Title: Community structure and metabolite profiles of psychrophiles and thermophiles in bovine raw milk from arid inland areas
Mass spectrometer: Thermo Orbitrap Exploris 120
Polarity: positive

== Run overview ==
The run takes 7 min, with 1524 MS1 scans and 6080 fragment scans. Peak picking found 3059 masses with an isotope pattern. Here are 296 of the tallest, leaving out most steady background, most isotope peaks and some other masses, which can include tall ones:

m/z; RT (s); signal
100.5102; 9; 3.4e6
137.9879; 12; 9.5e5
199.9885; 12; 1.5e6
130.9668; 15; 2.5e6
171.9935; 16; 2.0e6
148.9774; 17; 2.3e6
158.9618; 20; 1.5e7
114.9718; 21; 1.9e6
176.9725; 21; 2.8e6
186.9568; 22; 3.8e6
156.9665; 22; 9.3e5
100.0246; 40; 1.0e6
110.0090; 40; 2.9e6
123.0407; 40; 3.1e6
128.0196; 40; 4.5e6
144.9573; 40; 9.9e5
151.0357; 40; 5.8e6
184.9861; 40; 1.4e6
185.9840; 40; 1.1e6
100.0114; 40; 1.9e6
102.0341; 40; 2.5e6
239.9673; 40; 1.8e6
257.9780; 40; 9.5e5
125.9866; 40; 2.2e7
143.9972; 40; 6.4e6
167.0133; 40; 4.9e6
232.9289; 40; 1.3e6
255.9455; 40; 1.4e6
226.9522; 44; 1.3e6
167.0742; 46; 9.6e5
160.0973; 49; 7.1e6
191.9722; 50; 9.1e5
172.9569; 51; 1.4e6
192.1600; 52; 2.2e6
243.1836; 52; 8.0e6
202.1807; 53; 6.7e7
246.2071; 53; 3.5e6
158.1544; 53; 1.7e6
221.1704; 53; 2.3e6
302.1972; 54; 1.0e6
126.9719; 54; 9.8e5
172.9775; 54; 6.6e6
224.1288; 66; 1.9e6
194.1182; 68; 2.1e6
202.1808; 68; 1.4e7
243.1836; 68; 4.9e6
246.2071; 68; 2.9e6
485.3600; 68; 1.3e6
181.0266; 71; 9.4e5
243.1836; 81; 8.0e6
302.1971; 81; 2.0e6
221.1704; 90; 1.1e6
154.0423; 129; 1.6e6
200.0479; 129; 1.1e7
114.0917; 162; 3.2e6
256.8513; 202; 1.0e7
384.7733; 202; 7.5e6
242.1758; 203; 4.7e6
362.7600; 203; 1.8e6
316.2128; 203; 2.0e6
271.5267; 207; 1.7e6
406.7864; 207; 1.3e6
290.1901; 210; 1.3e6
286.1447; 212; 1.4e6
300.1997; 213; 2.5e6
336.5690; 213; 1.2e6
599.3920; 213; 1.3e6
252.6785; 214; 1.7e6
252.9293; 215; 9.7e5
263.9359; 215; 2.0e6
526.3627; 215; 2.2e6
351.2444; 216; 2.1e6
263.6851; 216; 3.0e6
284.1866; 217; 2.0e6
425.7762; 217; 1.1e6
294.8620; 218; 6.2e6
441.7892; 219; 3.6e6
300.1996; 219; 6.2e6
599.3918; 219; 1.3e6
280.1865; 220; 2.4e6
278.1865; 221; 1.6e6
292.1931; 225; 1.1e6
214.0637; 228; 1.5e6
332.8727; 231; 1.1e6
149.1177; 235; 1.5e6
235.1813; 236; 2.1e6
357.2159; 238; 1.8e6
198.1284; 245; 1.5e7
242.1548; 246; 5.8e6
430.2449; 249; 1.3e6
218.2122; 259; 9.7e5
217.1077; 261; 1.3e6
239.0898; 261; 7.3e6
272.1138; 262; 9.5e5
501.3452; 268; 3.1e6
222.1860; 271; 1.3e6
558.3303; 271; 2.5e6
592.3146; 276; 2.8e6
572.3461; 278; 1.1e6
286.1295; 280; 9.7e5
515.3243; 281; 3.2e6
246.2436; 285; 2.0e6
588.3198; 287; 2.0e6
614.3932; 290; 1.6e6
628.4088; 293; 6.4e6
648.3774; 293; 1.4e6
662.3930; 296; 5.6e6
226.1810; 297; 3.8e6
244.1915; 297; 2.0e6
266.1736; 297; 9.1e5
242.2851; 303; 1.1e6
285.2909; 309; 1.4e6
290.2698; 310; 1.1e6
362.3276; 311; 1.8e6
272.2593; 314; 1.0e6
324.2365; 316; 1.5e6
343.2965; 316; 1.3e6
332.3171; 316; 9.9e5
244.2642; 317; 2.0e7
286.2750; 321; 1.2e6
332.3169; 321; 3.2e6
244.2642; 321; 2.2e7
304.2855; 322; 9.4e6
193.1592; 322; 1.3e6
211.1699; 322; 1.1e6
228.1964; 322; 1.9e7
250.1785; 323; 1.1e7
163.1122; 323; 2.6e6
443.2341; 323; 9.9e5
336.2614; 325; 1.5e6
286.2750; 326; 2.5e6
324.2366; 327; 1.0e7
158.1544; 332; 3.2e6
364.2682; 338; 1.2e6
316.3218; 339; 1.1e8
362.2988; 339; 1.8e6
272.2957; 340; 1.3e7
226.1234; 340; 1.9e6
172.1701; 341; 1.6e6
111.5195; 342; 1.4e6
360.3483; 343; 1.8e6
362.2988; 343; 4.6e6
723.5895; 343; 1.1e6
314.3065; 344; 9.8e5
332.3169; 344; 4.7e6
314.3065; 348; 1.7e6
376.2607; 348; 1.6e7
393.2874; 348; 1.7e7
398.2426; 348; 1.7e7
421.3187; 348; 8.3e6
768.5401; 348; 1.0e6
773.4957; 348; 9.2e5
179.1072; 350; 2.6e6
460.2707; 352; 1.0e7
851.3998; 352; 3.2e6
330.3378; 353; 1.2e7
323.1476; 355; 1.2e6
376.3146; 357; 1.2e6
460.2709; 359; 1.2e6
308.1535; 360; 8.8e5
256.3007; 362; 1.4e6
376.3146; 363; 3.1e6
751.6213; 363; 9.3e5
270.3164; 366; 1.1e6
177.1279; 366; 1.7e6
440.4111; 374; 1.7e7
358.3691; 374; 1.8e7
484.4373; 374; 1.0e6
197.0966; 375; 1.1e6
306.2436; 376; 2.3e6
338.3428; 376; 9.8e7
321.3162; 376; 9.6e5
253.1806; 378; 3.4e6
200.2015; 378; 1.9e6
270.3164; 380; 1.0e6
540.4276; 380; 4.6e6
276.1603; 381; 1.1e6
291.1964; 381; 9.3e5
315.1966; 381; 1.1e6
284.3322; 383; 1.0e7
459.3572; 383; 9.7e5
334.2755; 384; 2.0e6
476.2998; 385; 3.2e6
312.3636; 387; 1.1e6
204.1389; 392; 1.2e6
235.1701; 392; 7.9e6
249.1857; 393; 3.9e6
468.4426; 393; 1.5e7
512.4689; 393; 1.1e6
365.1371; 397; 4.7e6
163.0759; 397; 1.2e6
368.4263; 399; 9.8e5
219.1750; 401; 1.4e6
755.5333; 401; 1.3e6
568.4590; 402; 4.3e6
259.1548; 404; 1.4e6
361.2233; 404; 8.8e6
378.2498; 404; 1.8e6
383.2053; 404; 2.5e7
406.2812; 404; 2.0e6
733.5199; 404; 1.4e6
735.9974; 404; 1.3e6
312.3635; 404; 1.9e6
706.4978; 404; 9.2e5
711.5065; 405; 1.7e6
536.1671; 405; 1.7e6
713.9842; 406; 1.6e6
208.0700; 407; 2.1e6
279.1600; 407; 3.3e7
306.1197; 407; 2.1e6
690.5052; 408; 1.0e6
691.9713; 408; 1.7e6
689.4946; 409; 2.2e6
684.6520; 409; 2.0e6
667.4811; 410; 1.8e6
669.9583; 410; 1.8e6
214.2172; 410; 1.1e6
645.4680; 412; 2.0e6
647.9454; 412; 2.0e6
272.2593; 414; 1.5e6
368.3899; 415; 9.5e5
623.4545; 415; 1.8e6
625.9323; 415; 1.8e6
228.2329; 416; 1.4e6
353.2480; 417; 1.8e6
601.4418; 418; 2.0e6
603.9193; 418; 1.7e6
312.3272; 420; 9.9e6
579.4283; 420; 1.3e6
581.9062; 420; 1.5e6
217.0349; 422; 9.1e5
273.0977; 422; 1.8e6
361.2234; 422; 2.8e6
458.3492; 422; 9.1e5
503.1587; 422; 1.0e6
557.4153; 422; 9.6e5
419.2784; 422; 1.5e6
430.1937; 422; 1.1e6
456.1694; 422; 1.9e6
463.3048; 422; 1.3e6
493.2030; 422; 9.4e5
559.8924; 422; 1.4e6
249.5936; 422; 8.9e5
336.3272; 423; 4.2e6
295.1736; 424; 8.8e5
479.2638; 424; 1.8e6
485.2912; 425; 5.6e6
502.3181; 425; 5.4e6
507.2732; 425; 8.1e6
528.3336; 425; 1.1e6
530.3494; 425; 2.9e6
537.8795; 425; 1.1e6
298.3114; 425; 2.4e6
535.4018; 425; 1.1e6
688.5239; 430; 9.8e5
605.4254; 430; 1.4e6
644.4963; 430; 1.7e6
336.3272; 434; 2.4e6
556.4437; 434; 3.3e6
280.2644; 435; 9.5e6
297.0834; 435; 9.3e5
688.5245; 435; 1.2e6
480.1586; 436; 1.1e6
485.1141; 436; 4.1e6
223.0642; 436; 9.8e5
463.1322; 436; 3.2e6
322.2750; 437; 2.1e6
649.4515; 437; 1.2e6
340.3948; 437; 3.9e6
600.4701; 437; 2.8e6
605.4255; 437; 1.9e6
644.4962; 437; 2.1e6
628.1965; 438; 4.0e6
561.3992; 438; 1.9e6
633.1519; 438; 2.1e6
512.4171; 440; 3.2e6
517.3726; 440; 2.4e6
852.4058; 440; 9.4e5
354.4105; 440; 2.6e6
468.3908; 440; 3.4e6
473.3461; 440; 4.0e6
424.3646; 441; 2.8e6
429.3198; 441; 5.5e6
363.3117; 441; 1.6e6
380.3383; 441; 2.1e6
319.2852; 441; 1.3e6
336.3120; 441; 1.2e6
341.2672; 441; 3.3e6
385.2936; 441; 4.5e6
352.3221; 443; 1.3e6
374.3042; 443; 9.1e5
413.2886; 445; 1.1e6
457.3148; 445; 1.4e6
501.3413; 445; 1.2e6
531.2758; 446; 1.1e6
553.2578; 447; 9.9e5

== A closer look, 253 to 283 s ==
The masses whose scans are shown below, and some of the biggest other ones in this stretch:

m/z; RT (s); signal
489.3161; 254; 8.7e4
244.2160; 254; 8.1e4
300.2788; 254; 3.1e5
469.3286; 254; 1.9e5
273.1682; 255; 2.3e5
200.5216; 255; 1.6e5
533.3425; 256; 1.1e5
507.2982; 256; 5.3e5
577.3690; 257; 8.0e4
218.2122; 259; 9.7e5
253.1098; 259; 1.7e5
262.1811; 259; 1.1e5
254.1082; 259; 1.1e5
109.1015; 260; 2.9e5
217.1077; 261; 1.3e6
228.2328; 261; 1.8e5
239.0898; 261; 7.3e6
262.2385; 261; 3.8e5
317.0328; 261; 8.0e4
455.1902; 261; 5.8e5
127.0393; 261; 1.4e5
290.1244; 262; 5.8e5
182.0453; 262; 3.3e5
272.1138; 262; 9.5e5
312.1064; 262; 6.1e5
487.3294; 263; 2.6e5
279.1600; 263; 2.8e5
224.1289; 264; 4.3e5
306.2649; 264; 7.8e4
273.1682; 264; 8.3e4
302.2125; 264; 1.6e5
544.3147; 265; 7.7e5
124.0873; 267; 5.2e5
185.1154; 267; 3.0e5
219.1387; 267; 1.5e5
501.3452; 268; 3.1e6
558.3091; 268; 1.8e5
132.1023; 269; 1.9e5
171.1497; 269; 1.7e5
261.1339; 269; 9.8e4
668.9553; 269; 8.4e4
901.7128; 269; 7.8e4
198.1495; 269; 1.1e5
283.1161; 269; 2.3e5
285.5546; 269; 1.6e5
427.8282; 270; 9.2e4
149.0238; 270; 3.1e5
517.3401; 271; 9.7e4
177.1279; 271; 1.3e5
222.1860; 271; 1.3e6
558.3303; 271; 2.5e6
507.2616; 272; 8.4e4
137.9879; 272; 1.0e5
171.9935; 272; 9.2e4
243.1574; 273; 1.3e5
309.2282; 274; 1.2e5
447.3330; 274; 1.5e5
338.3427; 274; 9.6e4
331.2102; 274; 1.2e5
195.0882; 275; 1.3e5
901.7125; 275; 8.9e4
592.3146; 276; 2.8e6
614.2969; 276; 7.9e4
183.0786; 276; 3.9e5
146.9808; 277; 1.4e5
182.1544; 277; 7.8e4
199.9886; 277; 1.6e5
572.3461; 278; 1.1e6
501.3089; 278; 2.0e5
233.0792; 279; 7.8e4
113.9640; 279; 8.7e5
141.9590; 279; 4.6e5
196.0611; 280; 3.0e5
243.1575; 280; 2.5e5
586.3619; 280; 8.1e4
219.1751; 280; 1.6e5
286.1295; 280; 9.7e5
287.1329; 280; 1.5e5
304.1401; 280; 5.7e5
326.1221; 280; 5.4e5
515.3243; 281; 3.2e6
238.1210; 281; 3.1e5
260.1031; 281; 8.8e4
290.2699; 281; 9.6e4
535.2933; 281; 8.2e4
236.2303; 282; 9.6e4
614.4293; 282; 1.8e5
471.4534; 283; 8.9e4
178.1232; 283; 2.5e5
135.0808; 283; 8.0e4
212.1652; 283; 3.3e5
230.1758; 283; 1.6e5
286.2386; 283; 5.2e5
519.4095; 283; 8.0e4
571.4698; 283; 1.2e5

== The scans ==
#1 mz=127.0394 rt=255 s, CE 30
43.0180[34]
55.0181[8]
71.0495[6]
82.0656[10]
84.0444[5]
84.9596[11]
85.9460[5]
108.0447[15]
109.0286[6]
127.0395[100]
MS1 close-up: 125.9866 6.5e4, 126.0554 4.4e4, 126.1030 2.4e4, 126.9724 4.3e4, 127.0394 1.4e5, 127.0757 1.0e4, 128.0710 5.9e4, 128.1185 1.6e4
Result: The ion is C6H7O3+.

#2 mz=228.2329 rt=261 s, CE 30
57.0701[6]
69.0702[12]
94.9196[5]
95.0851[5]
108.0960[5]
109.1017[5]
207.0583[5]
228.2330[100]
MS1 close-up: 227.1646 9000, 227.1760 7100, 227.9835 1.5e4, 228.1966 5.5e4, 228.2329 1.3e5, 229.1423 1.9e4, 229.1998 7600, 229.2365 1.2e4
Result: The ion is C14H30NO+.

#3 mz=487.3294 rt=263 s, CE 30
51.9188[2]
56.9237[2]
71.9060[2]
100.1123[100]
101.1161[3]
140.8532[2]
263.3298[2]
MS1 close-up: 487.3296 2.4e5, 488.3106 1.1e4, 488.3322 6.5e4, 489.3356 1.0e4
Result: Fragments with one fitting formula: 100.1123 C6H14N+. Formula candidates: C27H43N4O4+ 0.11. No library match.

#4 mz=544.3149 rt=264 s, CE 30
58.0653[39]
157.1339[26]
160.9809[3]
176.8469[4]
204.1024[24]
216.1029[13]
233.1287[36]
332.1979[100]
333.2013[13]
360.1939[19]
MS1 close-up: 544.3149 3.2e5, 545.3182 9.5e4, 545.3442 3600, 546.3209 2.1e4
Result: C28H42N5O6+; most likely C28H41N5O6 as [M+H]+. No structure assigned.
Ranked candidates for C28H41N5O6 [M+H]+: CNC(C)C(=O)NC(C(=O)N1CCC2Oc3ccc(OC)c(c3)C=CNC(=O)C(C(C)C)NC(=O)C21)C(C)C: 0.21 | not listed: 0.79

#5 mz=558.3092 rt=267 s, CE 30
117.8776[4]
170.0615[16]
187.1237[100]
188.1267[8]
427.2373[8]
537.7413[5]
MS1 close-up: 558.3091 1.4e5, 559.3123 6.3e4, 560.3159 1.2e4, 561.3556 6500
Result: C32H40N5O4+; most likely C32H39N5O4 as [M+H]+. No structure assigned. Class: Carboxylic acids and derivatives.

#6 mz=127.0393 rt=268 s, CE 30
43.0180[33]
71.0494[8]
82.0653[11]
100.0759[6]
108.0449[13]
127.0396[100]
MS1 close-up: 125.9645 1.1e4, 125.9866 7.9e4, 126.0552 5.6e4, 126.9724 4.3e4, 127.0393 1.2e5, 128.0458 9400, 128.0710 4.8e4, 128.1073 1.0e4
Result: The ion is C6H7O3+.

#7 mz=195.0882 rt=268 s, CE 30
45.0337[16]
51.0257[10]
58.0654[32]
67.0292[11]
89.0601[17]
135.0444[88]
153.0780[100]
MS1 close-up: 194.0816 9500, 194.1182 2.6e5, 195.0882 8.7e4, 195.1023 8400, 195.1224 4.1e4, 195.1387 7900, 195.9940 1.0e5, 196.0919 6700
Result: The ion is C8H11N4O2+.

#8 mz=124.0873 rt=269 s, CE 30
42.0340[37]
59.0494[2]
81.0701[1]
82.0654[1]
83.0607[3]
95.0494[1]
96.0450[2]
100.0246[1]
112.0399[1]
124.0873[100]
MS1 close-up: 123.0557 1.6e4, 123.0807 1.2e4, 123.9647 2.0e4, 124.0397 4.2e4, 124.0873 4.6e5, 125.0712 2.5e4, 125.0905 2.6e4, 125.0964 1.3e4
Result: The ion is C6H10N3+.

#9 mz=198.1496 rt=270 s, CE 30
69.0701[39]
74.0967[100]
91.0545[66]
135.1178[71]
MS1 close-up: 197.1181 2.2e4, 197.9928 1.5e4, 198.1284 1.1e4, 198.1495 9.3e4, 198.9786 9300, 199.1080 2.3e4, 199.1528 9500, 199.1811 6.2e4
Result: The ion is C11H20NO2+.

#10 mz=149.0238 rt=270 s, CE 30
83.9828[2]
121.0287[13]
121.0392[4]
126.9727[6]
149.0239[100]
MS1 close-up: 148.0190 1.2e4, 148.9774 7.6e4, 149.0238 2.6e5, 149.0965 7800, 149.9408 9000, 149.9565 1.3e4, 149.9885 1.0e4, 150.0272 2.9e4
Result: The ion is C8H5O3+. May be an in-source fragment.

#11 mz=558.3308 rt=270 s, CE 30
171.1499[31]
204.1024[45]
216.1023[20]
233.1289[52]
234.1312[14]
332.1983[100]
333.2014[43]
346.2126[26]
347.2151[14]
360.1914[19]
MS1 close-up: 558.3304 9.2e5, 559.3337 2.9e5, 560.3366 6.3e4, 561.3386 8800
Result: Fragments with one fitting formula: 171.1499 C9H19N2O+. No confident formula. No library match.

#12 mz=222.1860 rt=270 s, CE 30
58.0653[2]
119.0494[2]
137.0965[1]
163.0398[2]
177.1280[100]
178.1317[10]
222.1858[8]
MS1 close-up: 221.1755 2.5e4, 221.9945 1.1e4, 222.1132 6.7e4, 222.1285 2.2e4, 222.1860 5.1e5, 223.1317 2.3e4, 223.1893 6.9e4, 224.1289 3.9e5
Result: The ion is C14H24NO+.

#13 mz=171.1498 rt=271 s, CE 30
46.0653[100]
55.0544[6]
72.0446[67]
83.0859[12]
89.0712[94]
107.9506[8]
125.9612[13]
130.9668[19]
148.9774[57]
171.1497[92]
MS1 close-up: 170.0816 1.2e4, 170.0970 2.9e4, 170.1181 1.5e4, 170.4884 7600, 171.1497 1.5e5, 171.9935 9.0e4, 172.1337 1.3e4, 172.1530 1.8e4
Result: C9H19N2O+; most likely C9H18N2O as [M+H]+. No structure assigned. Class: Organic carbonic acids and derivatives.
Ranked candidates for C9H18N2O [M+H]+: 3-Cyclohexyl-1,1-dimethylurea, CN(C)C(=O)NC1CCCCC1: 0.37 | not listed: 0.63

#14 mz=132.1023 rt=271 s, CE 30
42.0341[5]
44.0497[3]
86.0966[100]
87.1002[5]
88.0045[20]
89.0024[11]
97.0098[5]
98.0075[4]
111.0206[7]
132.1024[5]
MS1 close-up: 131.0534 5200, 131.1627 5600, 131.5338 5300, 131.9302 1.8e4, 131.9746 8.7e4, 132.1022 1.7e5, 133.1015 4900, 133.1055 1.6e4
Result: Fragment formulas: 86.0966 C5H12N+, 42.0341 C2H4N+. C6H14NO2+; most likely C6H13NO2 as [M+H]+. No structure assigned. Class: Carboxylic acids and derivatives.
Ranked candidates for C6H13NO2 [M+H]+: Leucine, CC(C)CC(N)C(=O)O: 0.13 | Isoleucine, CCC(C)C(N)C(=O)O: 0.06 | Norleucine, CCCCC(N)C(=O)O: 0.04 | not listed: 0.77

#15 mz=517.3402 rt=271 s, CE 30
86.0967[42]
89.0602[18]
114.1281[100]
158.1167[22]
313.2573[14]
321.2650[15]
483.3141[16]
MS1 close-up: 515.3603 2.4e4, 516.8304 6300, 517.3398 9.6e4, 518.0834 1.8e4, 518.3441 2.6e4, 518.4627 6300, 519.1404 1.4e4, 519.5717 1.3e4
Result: C28H45N4O5+; most likely C28H44N4O5 as [M+H]+. No structure assigned. Class: Carboxylic acids and derivatives.

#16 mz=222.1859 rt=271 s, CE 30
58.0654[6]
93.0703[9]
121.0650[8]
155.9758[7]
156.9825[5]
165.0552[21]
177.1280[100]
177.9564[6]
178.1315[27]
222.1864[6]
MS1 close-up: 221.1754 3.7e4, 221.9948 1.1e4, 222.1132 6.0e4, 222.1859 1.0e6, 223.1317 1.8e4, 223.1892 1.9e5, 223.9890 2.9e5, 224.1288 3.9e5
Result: The ion is C14H24NO+.

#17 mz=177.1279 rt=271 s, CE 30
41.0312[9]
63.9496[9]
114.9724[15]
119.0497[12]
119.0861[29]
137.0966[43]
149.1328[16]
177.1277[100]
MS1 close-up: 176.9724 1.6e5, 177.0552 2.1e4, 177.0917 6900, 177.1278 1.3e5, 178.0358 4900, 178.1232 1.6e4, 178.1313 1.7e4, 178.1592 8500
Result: The ion is C12H17O+.

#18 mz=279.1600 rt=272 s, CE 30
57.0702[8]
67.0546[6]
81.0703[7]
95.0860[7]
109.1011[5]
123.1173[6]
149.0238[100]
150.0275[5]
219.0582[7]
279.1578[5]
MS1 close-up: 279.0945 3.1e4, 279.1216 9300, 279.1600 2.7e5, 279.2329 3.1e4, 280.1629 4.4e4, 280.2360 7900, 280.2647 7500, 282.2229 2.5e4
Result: Level 3: C16H22O4 | [M+H]+ | Dibutyl phthalate or isomer | CCCCOC(=O)c1ccccc1C(=O)OCCCC Could also be Diisobutyl phthalate (CC(C)COC(=O)c1ccccc1C(=O)OCC(C)C).

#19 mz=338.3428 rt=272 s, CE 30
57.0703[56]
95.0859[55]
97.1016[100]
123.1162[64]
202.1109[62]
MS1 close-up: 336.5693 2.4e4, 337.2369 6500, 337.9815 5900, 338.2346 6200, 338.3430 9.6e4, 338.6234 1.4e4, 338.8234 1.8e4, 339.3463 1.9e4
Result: The ion is C22H44NO+.

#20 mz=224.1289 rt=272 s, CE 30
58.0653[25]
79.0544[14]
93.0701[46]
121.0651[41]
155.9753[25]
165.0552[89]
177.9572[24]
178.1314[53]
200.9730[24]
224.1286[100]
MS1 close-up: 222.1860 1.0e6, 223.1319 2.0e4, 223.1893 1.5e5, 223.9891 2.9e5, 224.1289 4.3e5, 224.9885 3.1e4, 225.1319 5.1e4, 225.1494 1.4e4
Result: Assigned product ions: 165.0552 C9H9O3+, 121.0651 C8H9O+, 93.0701 C7H9+. The ion is C12H18NO3+.

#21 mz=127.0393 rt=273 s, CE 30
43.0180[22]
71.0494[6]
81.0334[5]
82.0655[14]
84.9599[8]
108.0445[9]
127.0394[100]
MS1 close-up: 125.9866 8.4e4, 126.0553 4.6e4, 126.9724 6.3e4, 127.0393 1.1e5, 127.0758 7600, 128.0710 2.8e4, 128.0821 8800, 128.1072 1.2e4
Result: Peaks explained: 71.0494 C4H7O+, 43.0180 C2H3O+. The ion is C6H7O3+. Class: Pyrans.

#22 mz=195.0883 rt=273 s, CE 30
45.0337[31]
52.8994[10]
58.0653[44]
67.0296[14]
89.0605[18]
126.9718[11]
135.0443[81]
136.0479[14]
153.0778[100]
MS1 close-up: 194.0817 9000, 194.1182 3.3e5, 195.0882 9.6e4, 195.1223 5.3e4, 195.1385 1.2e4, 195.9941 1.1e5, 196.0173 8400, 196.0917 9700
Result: The ion is C8H11N4O2+.

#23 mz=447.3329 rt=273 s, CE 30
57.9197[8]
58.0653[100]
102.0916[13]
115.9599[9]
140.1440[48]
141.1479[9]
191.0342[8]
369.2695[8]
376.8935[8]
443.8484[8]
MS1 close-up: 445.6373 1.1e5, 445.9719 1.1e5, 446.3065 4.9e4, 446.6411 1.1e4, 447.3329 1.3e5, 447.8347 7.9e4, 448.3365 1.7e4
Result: Fragments with one fitting formula: 140.1440 C9H18N+, 102.0916 C5H12NO+, 58.0653 C3H8N+. No confident formula. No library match.

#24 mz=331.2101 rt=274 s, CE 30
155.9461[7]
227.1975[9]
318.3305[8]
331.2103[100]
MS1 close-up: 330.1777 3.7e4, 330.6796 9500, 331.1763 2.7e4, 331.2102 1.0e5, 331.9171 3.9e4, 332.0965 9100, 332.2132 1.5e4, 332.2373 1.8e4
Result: The ion is C15H32NaO6+. This ion alone may not settle the call.

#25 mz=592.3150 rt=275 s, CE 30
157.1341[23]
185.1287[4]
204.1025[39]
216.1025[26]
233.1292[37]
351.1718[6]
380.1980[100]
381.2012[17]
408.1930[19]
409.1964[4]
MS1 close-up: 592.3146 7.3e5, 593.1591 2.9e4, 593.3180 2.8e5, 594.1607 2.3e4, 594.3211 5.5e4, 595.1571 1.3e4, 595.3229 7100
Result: Tentatively Nummularine B, CNC(C)C(=O)NC(C(=O)N1CCC2Oc3ccc(OC)c(c3)C=CNC(=O)C(Cc3ccccc3)NC(=O)C21)C(C)C or a related isomer (C32H41N5O6, [M+H]+). Class: Carboxylic acids and derivatives.
Ranked candidates for C32H41N5O6 [M+H]+: Nummularine B, CNC(C)C(=O)NC(C(=O)N1CCC2Oc3ccc(OC)c(c3)C=CNC(=O)C(Cc3ccccc3)NC(=O)C21)C(C)C: 0.11 | CNC(C)C(=O)NC(C(=O)N1CCC2Oc3ccc(c(OC)c3)C=CNC(=O)C(Cc3ccccc3)NC(=O)C21)C(C)C: 0.03 | not listed: 0.86

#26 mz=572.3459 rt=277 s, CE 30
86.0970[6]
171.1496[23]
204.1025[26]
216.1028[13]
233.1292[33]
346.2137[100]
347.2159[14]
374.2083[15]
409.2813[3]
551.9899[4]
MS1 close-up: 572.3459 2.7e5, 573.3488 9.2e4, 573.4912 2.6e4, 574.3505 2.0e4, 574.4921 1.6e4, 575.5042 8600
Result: Fragments with one fitting formula: 171.1496 C9H19N2O+, 86.0970 C5H12N+. Formula candidates: C30H46N5O6+ 0.16. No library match.

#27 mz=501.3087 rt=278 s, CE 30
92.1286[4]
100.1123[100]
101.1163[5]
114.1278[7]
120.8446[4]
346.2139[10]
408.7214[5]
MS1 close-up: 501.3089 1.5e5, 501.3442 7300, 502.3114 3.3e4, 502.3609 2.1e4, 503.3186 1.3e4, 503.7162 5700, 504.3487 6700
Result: Fragments with one fitting formula: 114.1278 C7H16N+, 100.1123 C6H14N+. Formula candidates: C27H41N4O5+ 0.25. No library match.

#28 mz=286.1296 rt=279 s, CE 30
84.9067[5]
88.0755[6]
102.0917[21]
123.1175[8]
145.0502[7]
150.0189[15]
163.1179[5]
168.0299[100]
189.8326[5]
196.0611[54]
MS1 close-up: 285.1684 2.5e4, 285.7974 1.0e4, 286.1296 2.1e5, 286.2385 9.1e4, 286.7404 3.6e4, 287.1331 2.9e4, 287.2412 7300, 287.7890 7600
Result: Fragments: 196.0611 C9H10NO4+, 168.0299 C7H6NO4+, 102.0917 C5H12NO+. The ion is C13H20NO6+.

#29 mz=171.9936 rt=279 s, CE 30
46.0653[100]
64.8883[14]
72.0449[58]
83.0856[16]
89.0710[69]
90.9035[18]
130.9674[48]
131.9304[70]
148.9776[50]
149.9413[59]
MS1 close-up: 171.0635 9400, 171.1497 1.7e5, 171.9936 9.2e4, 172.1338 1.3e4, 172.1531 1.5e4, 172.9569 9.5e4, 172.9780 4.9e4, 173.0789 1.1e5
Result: No confident formula. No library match.

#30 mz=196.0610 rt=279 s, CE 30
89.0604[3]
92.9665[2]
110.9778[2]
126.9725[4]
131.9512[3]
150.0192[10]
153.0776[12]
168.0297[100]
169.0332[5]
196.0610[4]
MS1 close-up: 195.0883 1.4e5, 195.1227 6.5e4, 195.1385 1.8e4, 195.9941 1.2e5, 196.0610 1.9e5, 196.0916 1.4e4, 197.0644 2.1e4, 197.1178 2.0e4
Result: Peaks explained: 168.0297 C7H6NO4+, 150.0192 C7H4NO3+. C9H10NO4+; most likely C9H9NO4 as [M+H]+. No structure assigned.
Ranked candidates for C9H9NO4 [M+H]+: ethyl 3-nitrobenzoate, CCOC(=O)c1cccc([N+](=O)[O-])c1: 0.08 | ethyl 4-nitrobenzoate, CCOC(=O)c1ccc([N+](=O)[O-])cc1: 0.05 | not listed: 0.87

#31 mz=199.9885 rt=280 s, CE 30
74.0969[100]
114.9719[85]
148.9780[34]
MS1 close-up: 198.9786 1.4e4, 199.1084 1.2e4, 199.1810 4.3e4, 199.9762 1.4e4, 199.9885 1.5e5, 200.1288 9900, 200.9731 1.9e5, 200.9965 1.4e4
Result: Likely iron adduct ion: FeC5H8N2O3+. This scan alone may not settle the call.

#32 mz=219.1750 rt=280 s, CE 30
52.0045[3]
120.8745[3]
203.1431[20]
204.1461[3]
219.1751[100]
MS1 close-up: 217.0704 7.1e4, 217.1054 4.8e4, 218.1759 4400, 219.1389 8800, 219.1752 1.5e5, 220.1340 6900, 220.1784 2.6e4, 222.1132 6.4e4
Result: The ion is C15H23O+.

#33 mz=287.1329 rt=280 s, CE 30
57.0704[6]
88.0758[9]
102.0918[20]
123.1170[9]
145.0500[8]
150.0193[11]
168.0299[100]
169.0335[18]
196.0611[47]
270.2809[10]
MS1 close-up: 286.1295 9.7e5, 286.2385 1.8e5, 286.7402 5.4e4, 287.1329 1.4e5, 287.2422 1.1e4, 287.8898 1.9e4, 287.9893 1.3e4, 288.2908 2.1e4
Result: C13H20NO6+; most likely C13H19NO6 as [M+H]+. No structure assigned. What was isolated is the M+1 isotope of that ion.

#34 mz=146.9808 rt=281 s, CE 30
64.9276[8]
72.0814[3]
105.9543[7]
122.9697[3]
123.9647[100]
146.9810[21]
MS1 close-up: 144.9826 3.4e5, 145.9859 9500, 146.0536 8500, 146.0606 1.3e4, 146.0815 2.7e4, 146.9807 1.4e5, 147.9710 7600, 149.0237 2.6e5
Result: Likely magnesium adduct ion: MgC2H4N2O2Cl+.

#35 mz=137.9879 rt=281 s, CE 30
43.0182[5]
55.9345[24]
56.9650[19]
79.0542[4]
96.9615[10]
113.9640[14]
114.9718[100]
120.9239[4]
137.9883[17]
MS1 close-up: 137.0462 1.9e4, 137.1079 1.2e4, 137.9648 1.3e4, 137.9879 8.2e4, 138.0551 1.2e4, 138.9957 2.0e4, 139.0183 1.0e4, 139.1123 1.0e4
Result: Reads as inorganic or metal-containing ion.

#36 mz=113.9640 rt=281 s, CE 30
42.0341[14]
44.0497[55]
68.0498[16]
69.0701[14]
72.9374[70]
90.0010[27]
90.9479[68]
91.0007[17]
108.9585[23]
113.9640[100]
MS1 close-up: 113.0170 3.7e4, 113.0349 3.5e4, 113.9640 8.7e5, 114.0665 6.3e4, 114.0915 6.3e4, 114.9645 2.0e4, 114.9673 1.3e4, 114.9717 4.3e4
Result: Likely iron adduct ion: FeC2H4NO+.

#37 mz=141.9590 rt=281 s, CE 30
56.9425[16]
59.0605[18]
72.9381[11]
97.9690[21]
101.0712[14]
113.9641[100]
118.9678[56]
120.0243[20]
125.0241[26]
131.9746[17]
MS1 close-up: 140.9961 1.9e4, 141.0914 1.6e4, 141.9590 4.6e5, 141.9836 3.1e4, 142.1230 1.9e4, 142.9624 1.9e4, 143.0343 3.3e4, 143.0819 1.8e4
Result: Reads as inorganic or metal-containing ion.

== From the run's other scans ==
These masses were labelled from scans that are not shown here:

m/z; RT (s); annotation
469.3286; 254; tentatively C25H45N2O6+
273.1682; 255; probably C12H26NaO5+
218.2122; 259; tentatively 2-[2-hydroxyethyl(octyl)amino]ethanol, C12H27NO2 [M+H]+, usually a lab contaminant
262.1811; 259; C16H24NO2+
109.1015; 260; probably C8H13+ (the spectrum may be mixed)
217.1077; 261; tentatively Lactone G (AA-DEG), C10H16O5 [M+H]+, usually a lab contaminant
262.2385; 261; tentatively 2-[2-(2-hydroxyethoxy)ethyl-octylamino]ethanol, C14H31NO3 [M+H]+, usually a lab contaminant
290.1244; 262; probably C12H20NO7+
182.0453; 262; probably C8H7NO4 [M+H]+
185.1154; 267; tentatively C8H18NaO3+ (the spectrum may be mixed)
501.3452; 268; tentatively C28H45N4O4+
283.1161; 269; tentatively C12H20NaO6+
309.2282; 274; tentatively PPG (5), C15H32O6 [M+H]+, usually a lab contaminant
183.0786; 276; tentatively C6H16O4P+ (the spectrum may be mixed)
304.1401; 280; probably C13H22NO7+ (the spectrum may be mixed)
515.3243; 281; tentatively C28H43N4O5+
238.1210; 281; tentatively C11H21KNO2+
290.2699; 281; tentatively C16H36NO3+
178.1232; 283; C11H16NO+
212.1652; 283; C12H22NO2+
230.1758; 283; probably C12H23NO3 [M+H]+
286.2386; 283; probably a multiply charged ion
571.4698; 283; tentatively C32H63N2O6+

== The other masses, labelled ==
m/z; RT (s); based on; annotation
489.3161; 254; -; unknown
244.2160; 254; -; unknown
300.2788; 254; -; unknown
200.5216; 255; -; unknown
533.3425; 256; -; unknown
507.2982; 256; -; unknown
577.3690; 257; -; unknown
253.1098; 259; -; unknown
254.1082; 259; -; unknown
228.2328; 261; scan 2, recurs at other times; C14H30NO+ (perhaps background, or a peak's tail)
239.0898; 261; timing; probably [M+Na]+ of the molecule that gives 217.1077 (tentatively Lactone G (AA-DEG)), usually a lab contaminant
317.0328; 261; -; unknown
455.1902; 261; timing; probably [2M+Na]+ of the molecule that gives 217.1077 (tentatively Lactone G (AA-DEG)), usually a lab contaminant
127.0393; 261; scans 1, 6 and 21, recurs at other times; C6H7O3+ (perhaps background, or a peak's tail)
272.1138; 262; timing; probably [M+H-H2O]+ of the molecule that gives 290.1244 (C12H19NO7)
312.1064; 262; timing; probably [M+Na]+ of the molecule that gives 290.1244 (C12H19NO7)
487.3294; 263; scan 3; unknown
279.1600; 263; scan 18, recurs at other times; tentatively Dibutyl phthalate or an isomer, C16H22O4 [M+H]+, usually a lab contaminant (perhaps background, or a peak's tail)
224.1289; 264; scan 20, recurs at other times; C12H18NO3+ (perhaps background, or a peak's tail)
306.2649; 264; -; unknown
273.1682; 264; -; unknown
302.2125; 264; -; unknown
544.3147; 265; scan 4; probably C28H41N5O6 [M+H]+
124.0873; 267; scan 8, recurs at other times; C6H10N3+ (perhaps background, or a peak's tail)
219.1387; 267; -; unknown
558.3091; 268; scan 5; probably C32H39N5O4 [M+H]+
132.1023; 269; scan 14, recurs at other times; probably C6H13NO2 [M+H]+ (perhaps background, or a peak's tail)
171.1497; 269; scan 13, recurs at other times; probably C9H18N2O [M+H]+ (perhaps background, or a peak's tail)
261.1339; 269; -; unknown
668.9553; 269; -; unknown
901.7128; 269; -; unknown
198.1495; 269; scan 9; C11H20NO2+
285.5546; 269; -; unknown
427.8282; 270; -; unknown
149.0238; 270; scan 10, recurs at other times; C8H5O3+ (perhaps background, or a peak's tail)
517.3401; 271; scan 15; probably C28H44N4O5 [M+H]+
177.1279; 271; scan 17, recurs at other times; C12H17O+ (perhaps background, or a peak's tail)
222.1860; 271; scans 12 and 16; C14H24NO+
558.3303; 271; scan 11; unknown
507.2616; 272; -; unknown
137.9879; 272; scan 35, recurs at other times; probably an inorganic or metal-containing ion (perhaps background, or a peak's tail)
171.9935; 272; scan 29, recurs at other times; unknown (perhaps background, or a peak's tail)
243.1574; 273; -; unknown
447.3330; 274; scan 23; unknown
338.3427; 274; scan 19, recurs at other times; C22H44NO+ (perhaps background, or a peak's tail)
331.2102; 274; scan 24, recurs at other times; probably C15H32NaO6+ (perhaps background, or a peak's tail)
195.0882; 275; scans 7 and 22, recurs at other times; C8H11N4O2+ (perhaps background, or a peak's tail)
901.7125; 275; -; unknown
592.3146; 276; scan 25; tentatively Nummularine B or an isomer, C32H41N5O6 [M+H]+
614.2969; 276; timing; probably [M+Na]+ of the molecule that gives 592.3146 (tentatively Nummularine B or an isomer)
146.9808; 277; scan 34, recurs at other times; probably a magnesium adduct ion (perhaps background, or a peak's tail)
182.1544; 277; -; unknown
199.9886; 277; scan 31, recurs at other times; probably an iron adduct ion (perhaps background, or a peak's tail)
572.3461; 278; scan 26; unknown
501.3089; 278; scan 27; unknown
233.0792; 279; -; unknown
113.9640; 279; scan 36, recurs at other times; probably an iron adduct ion (perhaps background, or a peak's tail)
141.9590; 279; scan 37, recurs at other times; probably an inorganic or metal-containing ion (perhaps background, or a peak's tail)
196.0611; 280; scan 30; probably C9H9NO4 [M+H]+
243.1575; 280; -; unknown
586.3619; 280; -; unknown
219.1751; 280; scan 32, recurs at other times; C15H23O+ (perhaps background, or a peak's tail)
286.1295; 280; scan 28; C13H20NO6+
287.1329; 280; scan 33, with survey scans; probably an isotope peak of 286.1295
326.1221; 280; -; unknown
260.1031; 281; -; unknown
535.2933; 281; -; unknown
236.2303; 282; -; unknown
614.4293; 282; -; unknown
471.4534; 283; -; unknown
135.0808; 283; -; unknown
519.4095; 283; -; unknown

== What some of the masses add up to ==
- At 261 s, 3 masses probably come from one molecule, tentatively Lactone G (AA-DEG) (C10H16O5), usually a lab contaminant: 217.1077 [M+H]+, 239.0898 [M+Na]+ and 455.1902 [2M+Na]+.
- At 262 s, 3 masses probably come from one molecule, C12H19NO7: 290.1244 [M+H]+, 312.1064 [M+Na]+ and 272.1138 [M+H-H2O]+.
- At 276 s, 2 masses probably come from one molecule, tentatively Nummularine B or an isomer (C32H41N5O6): 592.3146 [M+H]+ and 614.2969 [M+Na]+.